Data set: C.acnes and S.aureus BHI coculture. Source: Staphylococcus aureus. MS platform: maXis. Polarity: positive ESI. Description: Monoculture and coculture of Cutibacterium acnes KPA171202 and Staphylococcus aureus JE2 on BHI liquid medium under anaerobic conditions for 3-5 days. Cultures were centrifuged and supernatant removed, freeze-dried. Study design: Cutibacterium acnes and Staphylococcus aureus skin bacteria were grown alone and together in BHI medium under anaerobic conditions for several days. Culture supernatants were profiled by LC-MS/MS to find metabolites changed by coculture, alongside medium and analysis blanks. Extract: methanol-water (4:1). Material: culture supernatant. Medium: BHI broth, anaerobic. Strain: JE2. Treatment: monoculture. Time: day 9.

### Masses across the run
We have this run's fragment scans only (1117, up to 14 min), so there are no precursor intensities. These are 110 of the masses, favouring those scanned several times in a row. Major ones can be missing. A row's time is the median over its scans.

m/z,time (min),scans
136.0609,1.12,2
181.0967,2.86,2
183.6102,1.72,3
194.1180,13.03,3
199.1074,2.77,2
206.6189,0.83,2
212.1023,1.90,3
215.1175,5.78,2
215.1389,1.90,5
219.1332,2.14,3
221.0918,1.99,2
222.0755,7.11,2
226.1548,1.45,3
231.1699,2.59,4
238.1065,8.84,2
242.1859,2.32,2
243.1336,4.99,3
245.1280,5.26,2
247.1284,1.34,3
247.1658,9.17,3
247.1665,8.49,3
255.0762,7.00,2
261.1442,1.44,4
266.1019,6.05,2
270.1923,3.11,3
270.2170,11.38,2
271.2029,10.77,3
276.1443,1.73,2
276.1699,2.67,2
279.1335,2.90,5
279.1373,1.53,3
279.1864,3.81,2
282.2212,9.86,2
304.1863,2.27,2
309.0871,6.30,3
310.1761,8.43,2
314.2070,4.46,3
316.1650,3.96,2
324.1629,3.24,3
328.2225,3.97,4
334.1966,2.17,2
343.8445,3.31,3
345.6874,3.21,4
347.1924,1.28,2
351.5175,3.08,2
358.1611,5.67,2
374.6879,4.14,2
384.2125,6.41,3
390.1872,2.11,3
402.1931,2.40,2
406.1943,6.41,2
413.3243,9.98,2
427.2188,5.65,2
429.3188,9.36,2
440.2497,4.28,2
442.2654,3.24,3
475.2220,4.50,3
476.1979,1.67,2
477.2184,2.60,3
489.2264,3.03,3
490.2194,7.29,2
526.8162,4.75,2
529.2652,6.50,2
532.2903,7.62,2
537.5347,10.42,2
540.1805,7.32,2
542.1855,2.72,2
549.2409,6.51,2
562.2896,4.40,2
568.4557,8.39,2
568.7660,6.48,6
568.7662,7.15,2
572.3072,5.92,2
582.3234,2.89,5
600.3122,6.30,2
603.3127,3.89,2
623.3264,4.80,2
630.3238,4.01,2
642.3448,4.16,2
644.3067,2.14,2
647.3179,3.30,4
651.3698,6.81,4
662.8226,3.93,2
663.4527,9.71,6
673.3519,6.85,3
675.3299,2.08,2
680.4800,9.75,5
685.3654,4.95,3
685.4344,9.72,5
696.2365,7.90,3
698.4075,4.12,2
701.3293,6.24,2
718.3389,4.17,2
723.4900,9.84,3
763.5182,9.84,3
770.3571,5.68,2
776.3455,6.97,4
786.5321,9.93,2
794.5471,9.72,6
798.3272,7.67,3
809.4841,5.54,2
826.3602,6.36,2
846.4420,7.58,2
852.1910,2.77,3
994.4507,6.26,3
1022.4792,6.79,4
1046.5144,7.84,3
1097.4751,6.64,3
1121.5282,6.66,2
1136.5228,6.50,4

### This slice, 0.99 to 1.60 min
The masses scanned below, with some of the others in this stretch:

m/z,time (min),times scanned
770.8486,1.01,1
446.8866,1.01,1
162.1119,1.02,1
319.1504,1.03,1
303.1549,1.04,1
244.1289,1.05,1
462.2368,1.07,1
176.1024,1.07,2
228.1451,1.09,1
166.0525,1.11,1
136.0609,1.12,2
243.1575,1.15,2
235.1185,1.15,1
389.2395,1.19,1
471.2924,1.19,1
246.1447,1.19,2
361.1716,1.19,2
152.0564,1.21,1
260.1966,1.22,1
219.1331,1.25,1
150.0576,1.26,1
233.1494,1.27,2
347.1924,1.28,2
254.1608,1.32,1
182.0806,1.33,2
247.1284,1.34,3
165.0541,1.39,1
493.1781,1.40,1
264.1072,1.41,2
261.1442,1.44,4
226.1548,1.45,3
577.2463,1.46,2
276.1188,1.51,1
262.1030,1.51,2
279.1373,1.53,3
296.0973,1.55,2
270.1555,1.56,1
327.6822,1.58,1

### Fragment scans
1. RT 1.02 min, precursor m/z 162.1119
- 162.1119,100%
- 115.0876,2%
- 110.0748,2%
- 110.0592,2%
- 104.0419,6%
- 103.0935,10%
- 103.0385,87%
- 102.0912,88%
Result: Composition C7H16NO3+; not identified further. Likely class: Organonitrogen compounds.
Annotated peaks:
102.0912 C5H12NO+ loss of C2H4O2
103.0385 C4H7O3+ loss of C3H9N
162.1119 C7H16NO3+ precursor

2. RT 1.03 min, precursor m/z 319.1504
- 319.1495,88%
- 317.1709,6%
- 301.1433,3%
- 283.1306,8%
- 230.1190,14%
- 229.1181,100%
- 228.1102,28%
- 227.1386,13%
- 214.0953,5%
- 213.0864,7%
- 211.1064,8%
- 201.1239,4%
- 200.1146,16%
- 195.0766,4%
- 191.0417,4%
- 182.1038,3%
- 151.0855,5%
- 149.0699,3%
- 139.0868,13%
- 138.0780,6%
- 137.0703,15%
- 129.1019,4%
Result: Mass differences fit C6H12O6 to 139.0868. Low-mass fragments fit 137.0703 C7H9N2O+. Formula candidates: C13H23N2O7+, score 0.14; C14H19N6O3+, score 0.11. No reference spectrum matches.

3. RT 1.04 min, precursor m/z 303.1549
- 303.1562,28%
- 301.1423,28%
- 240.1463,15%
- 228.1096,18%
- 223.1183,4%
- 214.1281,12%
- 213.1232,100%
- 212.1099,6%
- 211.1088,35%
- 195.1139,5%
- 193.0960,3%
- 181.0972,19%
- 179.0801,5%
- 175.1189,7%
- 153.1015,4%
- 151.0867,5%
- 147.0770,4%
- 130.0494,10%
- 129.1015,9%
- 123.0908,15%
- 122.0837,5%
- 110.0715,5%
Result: Mass differences fit C6H12O6 to 123.0908. Low-mass fragments fit 130.0494 C5H8NO3+, 129.1015 C6H13N2O+, 123.0908 C7H11N2+. No confident formula. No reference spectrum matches.

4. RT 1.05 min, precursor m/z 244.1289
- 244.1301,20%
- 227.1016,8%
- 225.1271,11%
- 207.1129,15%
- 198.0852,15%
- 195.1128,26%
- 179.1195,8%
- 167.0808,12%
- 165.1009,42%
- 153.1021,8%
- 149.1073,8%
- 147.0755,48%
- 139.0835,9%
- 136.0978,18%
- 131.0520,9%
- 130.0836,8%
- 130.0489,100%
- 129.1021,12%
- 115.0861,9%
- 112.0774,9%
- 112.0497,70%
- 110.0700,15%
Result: Tentatively Pro-Gln, NC(=O)CCC(NC(=O)C1CCCN1)C(=O)O or a related isomer (C10H17N3O4, [M+H]+).
Annotated peaks:
110.0700 C5H8N3+
112.0497 C4H6N3O+
115.0861 C5H11N2O+
129.1021 C6H13N2O+
130.0489 C5H8NO3+
147.0755 C5H11N2O3+ loss of C5H7NO
149.1073 C9H13N2+ loss of CH5NO4
153.1021 C8H13N2O+ loss of C2H5NO3
165.1009 C9H13N2O+ loss of CH5NO3
167.0808 C8H11N2O2+ loss of C2H7NO2
227.1016 C10H15N2O4+ loss of NH3
244.1301 C10H18N3O4+ precursor

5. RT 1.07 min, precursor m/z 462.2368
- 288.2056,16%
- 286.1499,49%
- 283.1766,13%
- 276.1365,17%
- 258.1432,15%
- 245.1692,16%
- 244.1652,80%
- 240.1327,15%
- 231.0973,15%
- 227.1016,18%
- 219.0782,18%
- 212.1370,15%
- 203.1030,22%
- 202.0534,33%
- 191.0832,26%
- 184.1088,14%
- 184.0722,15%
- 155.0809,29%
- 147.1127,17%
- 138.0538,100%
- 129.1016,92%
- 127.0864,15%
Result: C19H36N5O6S+; most likely C19H35N5O6S as [M+H]+. No structure assigned. Likely class: Polypeptides.
Annotated peaks:
127.0864 C6H11N2O+
129.1016 C6H13N2O+
138.0538 C7H8NO2+
147.1127 C6H15N2O2+
155.0809 C7H11N2O2+
191.0832 C7H15N2O2S+
219.0782 C8H15N2O3S+
227.1016 C10H15N2O4+
231.0973 C9H15N2O5+
240.1327 C11H18N3O3+
244.1652 C11H22N3O3+
258.1432 C11H20N3O4+
276.1365 C11H22N3O3S+
286.1499 C11H20N5O4+
288.2056 C17H26N3O+

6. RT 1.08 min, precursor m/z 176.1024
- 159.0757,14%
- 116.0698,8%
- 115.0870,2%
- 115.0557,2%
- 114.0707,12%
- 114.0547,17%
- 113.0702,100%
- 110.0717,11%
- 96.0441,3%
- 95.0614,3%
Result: C6H13N3O3, seen as [M+H]+; assigned to Citrulline, NC(=O)NCCCC(N)C(=O)O. Likely class: Carboxylic acids and derivatives.
Ranked candidates for C6H13N3O3 [M+H]+:
Citrulline, NC(=O)NCCCC(N)C(=O)O, p=93%
other, p=7%
Annotated peaks:
110.0717 C5H8N3+
113.0702 C5H9N2O+ loss of CH5NO2
114.0547 C5H8NO2+ loss of CH6N2O
116.0698 C5H10NO2+ (*CCCC(N)C(=O)O)
159.0757 C6H11N2O3+ loss of NH3

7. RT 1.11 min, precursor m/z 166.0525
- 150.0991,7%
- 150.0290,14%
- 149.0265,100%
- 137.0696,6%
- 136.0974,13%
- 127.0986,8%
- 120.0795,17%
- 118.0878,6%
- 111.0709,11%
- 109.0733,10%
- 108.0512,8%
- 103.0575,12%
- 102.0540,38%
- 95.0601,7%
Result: Best ion formula, uncertain: C5H12NO3S+. The call may need more than this one scan.
Ranked candidates for C5H11NO3S [M+H]+:
Methionine sulfoxide, C[S+]([O-])CCC(N)C(=O)O, p=38%
other, p=62%
Annotated peaks:
102.0540 C4H8NO2+ loss of CH4OS
149.0265 C5H9O3S+ loss of NH3

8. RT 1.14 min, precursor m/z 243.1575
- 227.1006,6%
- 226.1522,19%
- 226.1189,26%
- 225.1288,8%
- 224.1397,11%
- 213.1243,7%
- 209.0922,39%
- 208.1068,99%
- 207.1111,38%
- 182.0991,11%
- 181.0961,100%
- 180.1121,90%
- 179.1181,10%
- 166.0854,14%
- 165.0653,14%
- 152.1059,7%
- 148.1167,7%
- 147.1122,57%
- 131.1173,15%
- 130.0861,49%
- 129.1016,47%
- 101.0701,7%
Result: No confident formula. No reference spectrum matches.

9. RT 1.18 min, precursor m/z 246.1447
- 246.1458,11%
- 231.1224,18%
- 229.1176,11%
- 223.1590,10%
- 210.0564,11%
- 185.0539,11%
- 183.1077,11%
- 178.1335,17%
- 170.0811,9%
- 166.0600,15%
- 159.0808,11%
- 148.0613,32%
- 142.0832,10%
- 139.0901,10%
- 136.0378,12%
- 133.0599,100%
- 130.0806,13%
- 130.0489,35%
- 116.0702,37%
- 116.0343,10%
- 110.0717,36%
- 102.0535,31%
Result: Best ion formula, uncertain: C10H20N3O4+.
Annotated peaks:
110.0717 C5H8N3+
116.0343 C4H6NO3+
116.0702 C5H10NO2+
130.0489 C5H8NO3+
133.0599 C4H9N2O3+
136.0378 C7H6NO2+
166.0600 C7H8N3O2+
170.0811 C8H12NO3+ loss of C2H8N2O
229.1176 C10H17N2O4+ loss of NH3
246.1458 C10H20N3O4+ precursor

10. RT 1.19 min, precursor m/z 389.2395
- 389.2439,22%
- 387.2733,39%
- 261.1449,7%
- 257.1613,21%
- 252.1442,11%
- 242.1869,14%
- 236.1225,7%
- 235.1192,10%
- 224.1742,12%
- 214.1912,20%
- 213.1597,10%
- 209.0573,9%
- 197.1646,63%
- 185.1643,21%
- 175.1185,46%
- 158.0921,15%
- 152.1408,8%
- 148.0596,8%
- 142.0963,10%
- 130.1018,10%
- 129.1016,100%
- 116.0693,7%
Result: C17H33N4O6+; most likely C17H32N4O6 as [M+H]+. No structure assigned.
Ranked candidates for C17H32N4O6 [M+H]+:
Lys-Leu-Glu, CC(C)CC(NC(=O)C(N)CCCCN)C(=O)NC(CCC(=O)O)C(=O)O, p=8%
Lys-Ile-Glu, CCC(C)C(NC(=O)C(N)CCCCN)C(=O)NC(CCC(=O)O)C(=O)O, p=6%
other, p=86%
Annotated peaks:
116.0693 C5H10NO2+
129.1016 C6H13N2O+
142.0963 C6H12N3O+
148.0596 C5H10NO4+
158.0921 C6H12N3O2+
175.1185 C6H15N4O2+
185.1643 C10H21N2O+
197.1646 C11H21N2O+
213.1597 C11H21N2O2+
214.1912 C11H24N3O+
224.1742 C12H22N3O+
236.1225 C8H18N3O5+

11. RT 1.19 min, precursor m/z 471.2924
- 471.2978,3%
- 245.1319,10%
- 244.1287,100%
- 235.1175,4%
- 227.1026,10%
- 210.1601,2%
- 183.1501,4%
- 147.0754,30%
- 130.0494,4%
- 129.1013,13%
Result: Composition C21H39N6O6+; not identified further.
Annotated peaks:
129.1013 C6H13N2O+
147.0754 C5H11N2O3+
244.1287 C10H18N3O4+

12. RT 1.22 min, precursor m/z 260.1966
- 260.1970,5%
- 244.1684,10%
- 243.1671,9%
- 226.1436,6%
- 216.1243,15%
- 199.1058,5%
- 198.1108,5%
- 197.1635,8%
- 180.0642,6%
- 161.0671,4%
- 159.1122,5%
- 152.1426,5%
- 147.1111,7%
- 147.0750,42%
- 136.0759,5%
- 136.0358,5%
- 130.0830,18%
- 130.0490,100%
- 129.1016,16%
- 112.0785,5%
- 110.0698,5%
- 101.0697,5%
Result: Best ion formula, uncertain: C12H26N3O3+. A better scan would help confirm this.
Annotated peaks:
101.0697 C4H9N2O+
110.0698 C5H8N3+
129.1016 C6H13N2O+
130.0490 C5H8NO3+
136.0759 C8H10NO+
147.0750 C5H11N2O3+
152.1426 C10H18N+
159.1122 C7H15N2O2+
197.1635 C11H21N2O+ loss of CH5NO2
260.1970 C12H26N3O3+ precursor

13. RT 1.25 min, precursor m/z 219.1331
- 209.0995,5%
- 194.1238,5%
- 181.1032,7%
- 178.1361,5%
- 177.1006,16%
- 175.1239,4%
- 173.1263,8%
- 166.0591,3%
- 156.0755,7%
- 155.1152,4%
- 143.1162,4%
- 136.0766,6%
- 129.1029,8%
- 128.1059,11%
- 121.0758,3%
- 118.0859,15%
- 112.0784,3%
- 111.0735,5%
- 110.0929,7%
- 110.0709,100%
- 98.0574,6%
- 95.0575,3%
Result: Best ion formula, uncertain: C9H19N2O4+. A better scan would help confirm this. Much of the strong signal is not assigned to this ion.

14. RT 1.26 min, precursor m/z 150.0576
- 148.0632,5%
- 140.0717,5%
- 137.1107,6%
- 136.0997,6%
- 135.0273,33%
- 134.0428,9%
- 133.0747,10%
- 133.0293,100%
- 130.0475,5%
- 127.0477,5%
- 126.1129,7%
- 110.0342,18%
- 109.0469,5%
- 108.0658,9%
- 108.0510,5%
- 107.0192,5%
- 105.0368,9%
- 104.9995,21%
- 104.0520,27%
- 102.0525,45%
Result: Composition C5H12NO2S+; not identified further. A better scan would help confirm this.

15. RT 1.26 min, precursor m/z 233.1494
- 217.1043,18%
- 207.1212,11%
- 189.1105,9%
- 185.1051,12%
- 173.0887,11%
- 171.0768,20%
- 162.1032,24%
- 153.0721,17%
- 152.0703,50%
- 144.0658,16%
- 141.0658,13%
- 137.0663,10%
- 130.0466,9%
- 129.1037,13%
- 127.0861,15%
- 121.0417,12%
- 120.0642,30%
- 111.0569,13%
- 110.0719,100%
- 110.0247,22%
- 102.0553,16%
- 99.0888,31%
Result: Best ion formula, uncertain: C10H21N2O4+.
Annotated peaks:
102.0553 C4H8NO2+
120.0642 C4H10NO3+
127.0861 C6H11N2O+
144.0658 C6H10NO3+ loss of C4H11NO
152.0703 C8H10NO2+
189.1105 C9H17O4+ loss of CH4N2

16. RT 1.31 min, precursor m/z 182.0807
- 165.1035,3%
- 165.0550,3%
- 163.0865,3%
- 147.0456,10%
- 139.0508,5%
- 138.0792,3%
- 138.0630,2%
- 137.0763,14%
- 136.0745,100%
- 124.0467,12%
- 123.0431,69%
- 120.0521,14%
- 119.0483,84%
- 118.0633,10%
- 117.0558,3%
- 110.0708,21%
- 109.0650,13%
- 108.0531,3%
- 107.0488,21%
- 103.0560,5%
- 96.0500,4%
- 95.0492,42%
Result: C9H11NO3, seen as [M+H]+; assigned to Tyrosine, NC(Cc1ccc(O)cc1)C(=O)O.
Ranked candidates for C9H11NO3 [M+H]+:
Tyrosine, NC(Cc1ccc(O)cc1)C(=O)O, p=96%
other, p=4%
Annotated peaks:
95.0492 C6H7O+ (*c1ccc(O)cc1)
107.0488 C7H7O+ hydroxybenzyl
109.0650 C7H9O+ (*Cc1ccc(O)cc1)
119.0483 C8H7O+ loss of CH5NO2
123.0431 C7H7O2+ loss of C2H5NO
136.0745 C8H10NO+ tyrosine immonium

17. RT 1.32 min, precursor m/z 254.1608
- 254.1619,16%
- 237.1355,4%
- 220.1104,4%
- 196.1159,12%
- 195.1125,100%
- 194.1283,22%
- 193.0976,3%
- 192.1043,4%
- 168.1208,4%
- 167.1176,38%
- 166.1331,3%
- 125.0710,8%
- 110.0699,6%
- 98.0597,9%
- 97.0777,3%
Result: Tentatively Verpacamide A, NC(N)=NCCCC1NC(=O)C2CCCN2C1=O or a related isomer (C11H19N5O2, [M+H]+). Likely class: Carboxylic acids and derivatives.
Annotated peaks:
98.0597 C5H8NO+
110.0699 C5H8N3+
125.0710 C6H9N2O+
167.1176 C9H15N2O+ loss of C2H5N3O
194.1283 C10H16N3O+ loss of CH4N2O
195.1125 C10H15N2O2+ loss of CH5N3
254.1619 C11H20N5O2+ precursor

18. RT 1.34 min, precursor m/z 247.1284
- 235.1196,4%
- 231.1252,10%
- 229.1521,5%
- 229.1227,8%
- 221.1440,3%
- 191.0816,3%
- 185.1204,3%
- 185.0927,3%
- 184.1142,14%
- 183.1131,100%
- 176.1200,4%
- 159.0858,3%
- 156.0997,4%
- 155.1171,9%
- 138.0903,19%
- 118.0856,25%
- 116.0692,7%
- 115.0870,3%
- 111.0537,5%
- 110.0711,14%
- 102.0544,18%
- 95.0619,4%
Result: Best ion formula, uncertain: C10H19N2O5+. A better scan would help confirm this.

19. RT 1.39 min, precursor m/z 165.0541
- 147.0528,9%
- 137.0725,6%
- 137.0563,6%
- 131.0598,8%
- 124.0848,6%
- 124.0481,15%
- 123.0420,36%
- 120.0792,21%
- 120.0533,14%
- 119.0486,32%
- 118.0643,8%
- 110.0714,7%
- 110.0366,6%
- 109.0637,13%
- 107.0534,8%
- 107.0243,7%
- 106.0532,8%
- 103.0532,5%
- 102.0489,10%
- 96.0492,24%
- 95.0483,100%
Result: Elutes with scan 16, and the two masses fit one molecule, C9H11NO3, as [M+H]+ there and [M+H-NH3]+ here. From this scan alone: Mass differences fit C2H2O to 123.0420, CH2O2 to 119.0486. Low-mass fragments fit 103.0532 C8H7+. No confident formula. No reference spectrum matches.

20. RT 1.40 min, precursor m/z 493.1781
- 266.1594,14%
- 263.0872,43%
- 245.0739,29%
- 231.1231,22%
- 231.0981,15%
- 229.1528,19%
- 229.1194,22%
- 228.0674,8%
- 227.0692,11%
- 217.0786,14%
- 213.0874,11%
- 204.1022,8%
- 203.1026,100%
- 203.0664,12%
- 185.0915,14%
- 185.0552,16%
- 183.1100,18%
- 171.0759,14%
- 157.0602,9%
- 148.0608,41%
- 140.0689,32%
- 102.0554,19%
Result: C18H29N4O12+; most likely C18H28N4O12 as [M+H]+. No structure assigned. A better scan would help confirm this.
Annotated peaks:
102.0554 C4H8NO2+
140.0689 C5H8N4O+•
157.0602 C6H9N2O3+
171.0759 C7H11N2O3+
185.0552 C7H9N2O4+
185.0915 C8H13N2O3+
203.1026 C8H15N2O4+
227.0692 C14H11O3+
229.1194 C13H15N3O+•
229.1528 C11H21N2O3+
231.1231 C12H15N4O+
263.0872 C9H15N2O7+
266.1594 C11H24NO6+

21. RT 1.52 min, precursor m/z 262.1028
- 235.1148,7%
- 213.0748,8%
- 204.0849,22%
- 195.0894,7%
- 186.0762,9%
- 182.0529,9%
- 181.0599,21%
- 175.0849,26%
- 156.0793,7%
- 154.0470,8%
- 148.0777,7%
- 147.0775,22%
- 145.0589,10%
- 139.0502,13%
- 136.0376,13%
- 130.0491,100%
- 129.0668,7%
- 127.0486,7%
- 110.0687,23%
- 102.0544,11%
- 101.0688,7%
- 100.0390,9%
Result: C9H16N3O6+; most likely C9H15N3O6 as [M+H]+. No structure assigned.
Annotated peaks:
100.0390 C4H6NO2+
102.0544 C4H8NO2+
130.0491 C5H8NO3+
139.0502 C6H7N2O2+
147.0775 C8H9N3+•
181.0599 C8H9N2O3+
186.0762 C8H12NO4+ loss of CH4N2O2
204.0849 C8H14NO5+ loss of CH2N2O

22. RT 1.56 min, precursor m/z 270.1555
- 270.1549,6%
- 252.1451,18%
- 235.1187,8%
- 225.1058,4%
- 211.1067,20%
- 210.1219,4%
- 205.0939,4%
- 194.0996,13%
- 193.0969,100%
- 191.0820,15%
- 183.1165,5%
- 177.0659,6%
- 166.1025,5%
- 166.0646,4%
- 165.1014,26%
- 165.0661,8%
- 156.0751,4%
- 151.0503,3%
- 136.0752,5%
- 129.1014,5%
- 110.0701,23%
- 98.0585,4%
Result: C11H20N5O3+; most likely C11H19N5O3 as [M+H]+. No structure assigned.
Annotated peaks:
110.0701 C5H8N3+
129.1014 C6H13N2O+
136.0752 C8H10NO+
165.0661 C8H9N2O2+
165.1014 C9H13N2O+
177.0659 C9H9N2O2+
193.0969 C10H13N2O2+ loss of CH7N3O
211.1067 C10H15N2O3+ loss of CH5N3
235.1187 C11H15N4O2+ loss of H2O + NH3
252.1451 C11H18N5O2+ loss of H2O
270.1549 C11H20N5O3+ precursor

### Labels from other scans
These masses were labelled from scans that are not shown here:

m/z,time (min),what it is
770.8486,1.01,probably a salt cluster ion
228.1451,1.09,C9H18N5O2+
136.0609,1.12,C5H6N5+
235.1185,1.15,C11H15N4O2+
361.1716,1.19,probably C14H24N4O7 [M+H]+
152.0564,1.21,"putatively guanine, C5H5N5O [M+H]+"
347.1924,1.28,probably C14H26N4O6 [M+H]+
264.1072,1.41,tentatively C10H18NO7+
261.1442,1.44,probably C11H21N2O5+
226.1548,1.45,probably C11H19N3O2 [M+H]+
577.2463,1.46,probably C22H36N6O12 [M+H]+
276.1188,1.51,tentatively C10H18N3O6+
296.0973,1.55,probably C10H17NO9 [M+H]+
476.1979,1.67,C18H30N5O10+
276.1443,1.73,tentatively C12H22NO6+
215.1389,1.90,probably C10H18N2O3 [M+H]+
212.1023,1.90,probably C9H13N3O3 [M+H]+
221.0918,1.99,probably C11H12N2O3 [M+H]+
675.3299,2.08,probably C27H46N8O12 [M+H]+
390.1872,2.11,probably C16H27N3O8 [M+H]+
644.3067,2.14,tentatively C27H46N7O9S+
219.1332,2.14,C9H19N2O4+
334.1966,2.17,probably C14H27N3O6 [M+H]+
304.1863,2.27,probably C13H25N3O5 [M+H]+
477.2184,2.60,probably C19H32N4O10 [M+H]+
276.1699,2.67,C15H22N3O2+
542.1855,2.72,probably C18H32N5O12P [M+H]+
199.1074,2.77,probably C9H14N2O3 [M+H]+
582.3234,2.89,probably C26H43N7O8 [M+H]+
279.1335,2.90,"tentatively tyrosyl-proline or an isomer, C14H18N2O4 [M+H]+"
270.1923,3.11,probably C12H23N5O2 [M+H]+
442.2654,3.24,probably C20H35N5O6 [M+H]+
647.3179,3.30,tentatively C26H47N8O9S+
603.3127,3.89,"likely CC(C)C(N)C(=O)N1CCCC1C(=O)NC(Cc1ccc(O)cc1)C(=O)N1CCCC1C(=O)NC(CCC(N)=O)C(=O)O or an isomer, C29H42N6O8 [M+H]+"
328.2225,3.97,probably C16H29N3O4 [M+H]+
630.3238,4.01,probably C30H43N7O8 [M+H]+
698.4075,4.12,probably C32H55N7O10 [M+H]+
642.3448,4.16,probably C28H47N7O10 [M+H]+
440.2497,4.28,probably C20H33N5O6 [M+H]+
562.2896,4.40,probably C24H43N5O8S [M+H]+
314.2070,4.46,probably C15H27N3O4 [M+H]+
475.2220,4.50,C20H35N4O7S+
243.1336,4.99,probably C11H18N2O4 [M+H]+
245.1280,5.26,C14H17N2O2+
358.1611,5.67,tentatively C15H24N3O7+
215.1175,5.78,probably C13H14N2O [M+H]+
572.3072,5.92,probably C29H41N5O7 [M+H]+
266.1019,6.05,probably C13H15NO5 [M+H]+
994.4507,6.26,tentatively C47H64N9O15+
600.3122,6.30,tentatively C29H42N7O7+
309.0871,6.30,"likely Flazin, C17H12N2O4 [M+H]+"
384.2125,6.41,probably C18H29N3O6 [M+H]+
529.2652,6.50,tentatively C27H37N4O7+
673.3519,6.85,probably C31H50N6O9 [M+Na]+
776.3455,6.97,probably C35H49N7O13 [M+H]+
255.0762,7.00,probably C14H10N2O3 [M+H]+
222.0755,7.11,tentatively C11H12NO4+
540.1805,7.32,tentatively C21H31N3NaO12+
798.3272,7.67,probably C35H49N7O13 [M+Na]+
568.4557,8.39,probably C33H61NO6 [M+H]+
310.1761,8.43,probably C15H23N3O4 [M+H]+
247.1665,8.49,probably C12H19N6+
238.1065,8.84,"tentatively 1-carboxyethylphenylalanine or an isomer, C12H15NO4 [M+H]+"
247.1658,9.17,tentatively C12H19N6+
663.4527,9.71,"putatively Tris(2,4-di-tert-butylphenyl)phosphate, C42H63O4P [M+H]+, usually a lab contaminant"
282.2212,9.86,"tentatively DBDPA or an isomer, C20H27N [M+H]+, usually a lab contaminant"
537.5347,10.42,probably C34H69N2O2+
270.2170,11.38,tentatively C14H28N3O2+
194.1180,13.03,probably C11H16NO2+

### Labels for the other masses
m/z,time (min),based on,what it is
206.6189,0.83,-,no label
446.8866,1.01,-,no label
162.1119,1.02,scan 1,C7H16NO3+
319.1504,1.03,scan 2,no label
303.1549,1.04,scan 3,no label
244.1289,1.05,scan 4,"tentatively Pro-Gln or an isomer, C10H17N3O4 [M+H]+"
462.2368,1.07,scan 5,probably C19H35N5O6S [M+H]+
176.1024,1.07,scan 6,"Citrulline, C6H13N3O3 [M+H]+"
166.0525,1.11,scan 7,tentatively C5H12NO3S+
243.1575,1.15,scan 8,no label
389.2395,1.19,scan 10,probably C17H32N4O6 [M+H]+
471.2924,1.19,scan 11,C21H39N6O6+
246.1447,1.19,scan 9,tentatively C10H20N3O4+
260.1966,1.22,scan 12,tentatively C12H26N3O3+
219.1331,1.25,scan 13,tentatively C9H19N2O4+ (the spectrum may be mixed)
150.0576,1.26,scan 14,probably C5H12NO2S+
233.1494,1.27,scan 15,tentatively C10H21N2O4+
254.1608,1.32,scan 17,"tentatively Verpacamide A or an isomer, C11H19N5O2 [M+H]+"
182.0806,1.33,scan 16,"Tyrosine, C9H11NO3 [M+H]+"
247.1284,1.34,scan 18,tentatively C10H19N2O5+
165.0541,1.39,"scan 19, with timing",probably [M+H-NH3]+ of the molecule that gives 182.0806 (Tyrosine)
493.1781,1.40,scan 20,probably C18H28N4O12 [M+H]+
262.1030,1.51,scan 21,probably C9H15N3O6 [M+H]+
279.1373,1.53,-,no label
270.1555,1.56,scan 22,probably C11H19N5O3 [M+H]+
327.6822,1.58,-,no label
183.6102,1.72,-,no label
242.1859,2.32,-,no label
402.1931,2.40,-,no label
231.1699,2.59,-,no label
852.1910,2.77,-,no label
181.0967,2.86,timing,probably [M+H-H2O]+ of the molecule that gives 199.1074 (C9H14N2O3)
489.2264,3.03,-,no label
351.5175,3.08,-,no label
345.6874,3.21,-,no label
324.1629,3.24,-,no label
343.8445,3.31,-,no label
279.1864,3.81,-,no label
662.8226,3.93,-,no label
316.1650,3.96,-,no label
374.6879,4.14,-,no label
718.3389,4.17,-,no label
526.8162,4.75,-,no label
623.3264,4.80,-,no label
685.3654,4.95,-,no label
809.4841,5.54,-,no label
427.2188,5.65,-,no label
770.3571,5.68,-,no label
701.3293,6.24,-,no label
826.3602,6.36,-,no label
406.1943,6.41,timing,probably [M+Na]+ of the molecule that gives 384.2125 (C18H29N3O6)
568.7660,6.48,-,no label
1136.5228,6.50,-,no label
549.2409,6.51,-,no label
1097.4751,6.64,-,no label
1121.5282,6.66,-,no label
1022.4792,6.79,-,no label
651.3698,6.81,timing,probably [M+H]+ of the molecule that gives 673.3519 (C31H50N6O9)
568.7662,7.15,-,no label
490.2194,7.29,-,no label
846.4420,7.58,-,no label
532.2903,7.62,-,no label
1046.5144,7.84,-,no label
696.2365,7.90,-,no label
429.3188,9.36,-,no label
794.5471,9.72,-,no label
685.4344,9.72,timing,"probably [M+Na]+ of the molecule that gives 663.4527 (putatively Tris(2,4-di-tert-butylphenyl)phosphate), usually a lab contaminant"
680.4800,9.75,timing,"probably [M+NH4]+ of the molecule that gives 663.4527 (putatively Tris(2,4-di-tert-butylphenyl)phosphate), usually a lab contaminant"
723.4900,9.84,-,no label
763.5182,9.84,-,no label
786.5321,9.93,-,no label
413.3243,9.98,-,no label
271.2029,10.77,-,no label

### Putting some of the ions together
- At 1.33 min, 2 masses probably come from one molecule, Tyrosine (C9H11NO3): 182.0806 [M+H]+ and 165.0541 [M+H-NH3]+.
- At 2.77 min, 2 masses probably come from one molecule, C9H14N2O3: 199.1074 [M+H]+ and 181.0967 [M+H-H2O]+.
- At 6.41 min, 2 masses probably come from one molecule, C18H29N3O6: 384.2125 [M+H]+ and 406.1943 [M+Na]+.
- At 6.85 min, 2 masses probably come from one molecule, C31H50N6O9: 673.3519 [M+Na]+ and 651.3698 [M+H]+.
- At 9.71 min, 3 masses probably come from one molecule, putatively Tris(2,4-di-tert-butylphenyl)phosphate (C42H63O4P), usually a lab contaminant: 663.4527 [M+H]+, 685.4344 [M+Na]+ and 680.4800 [M+NH4]+.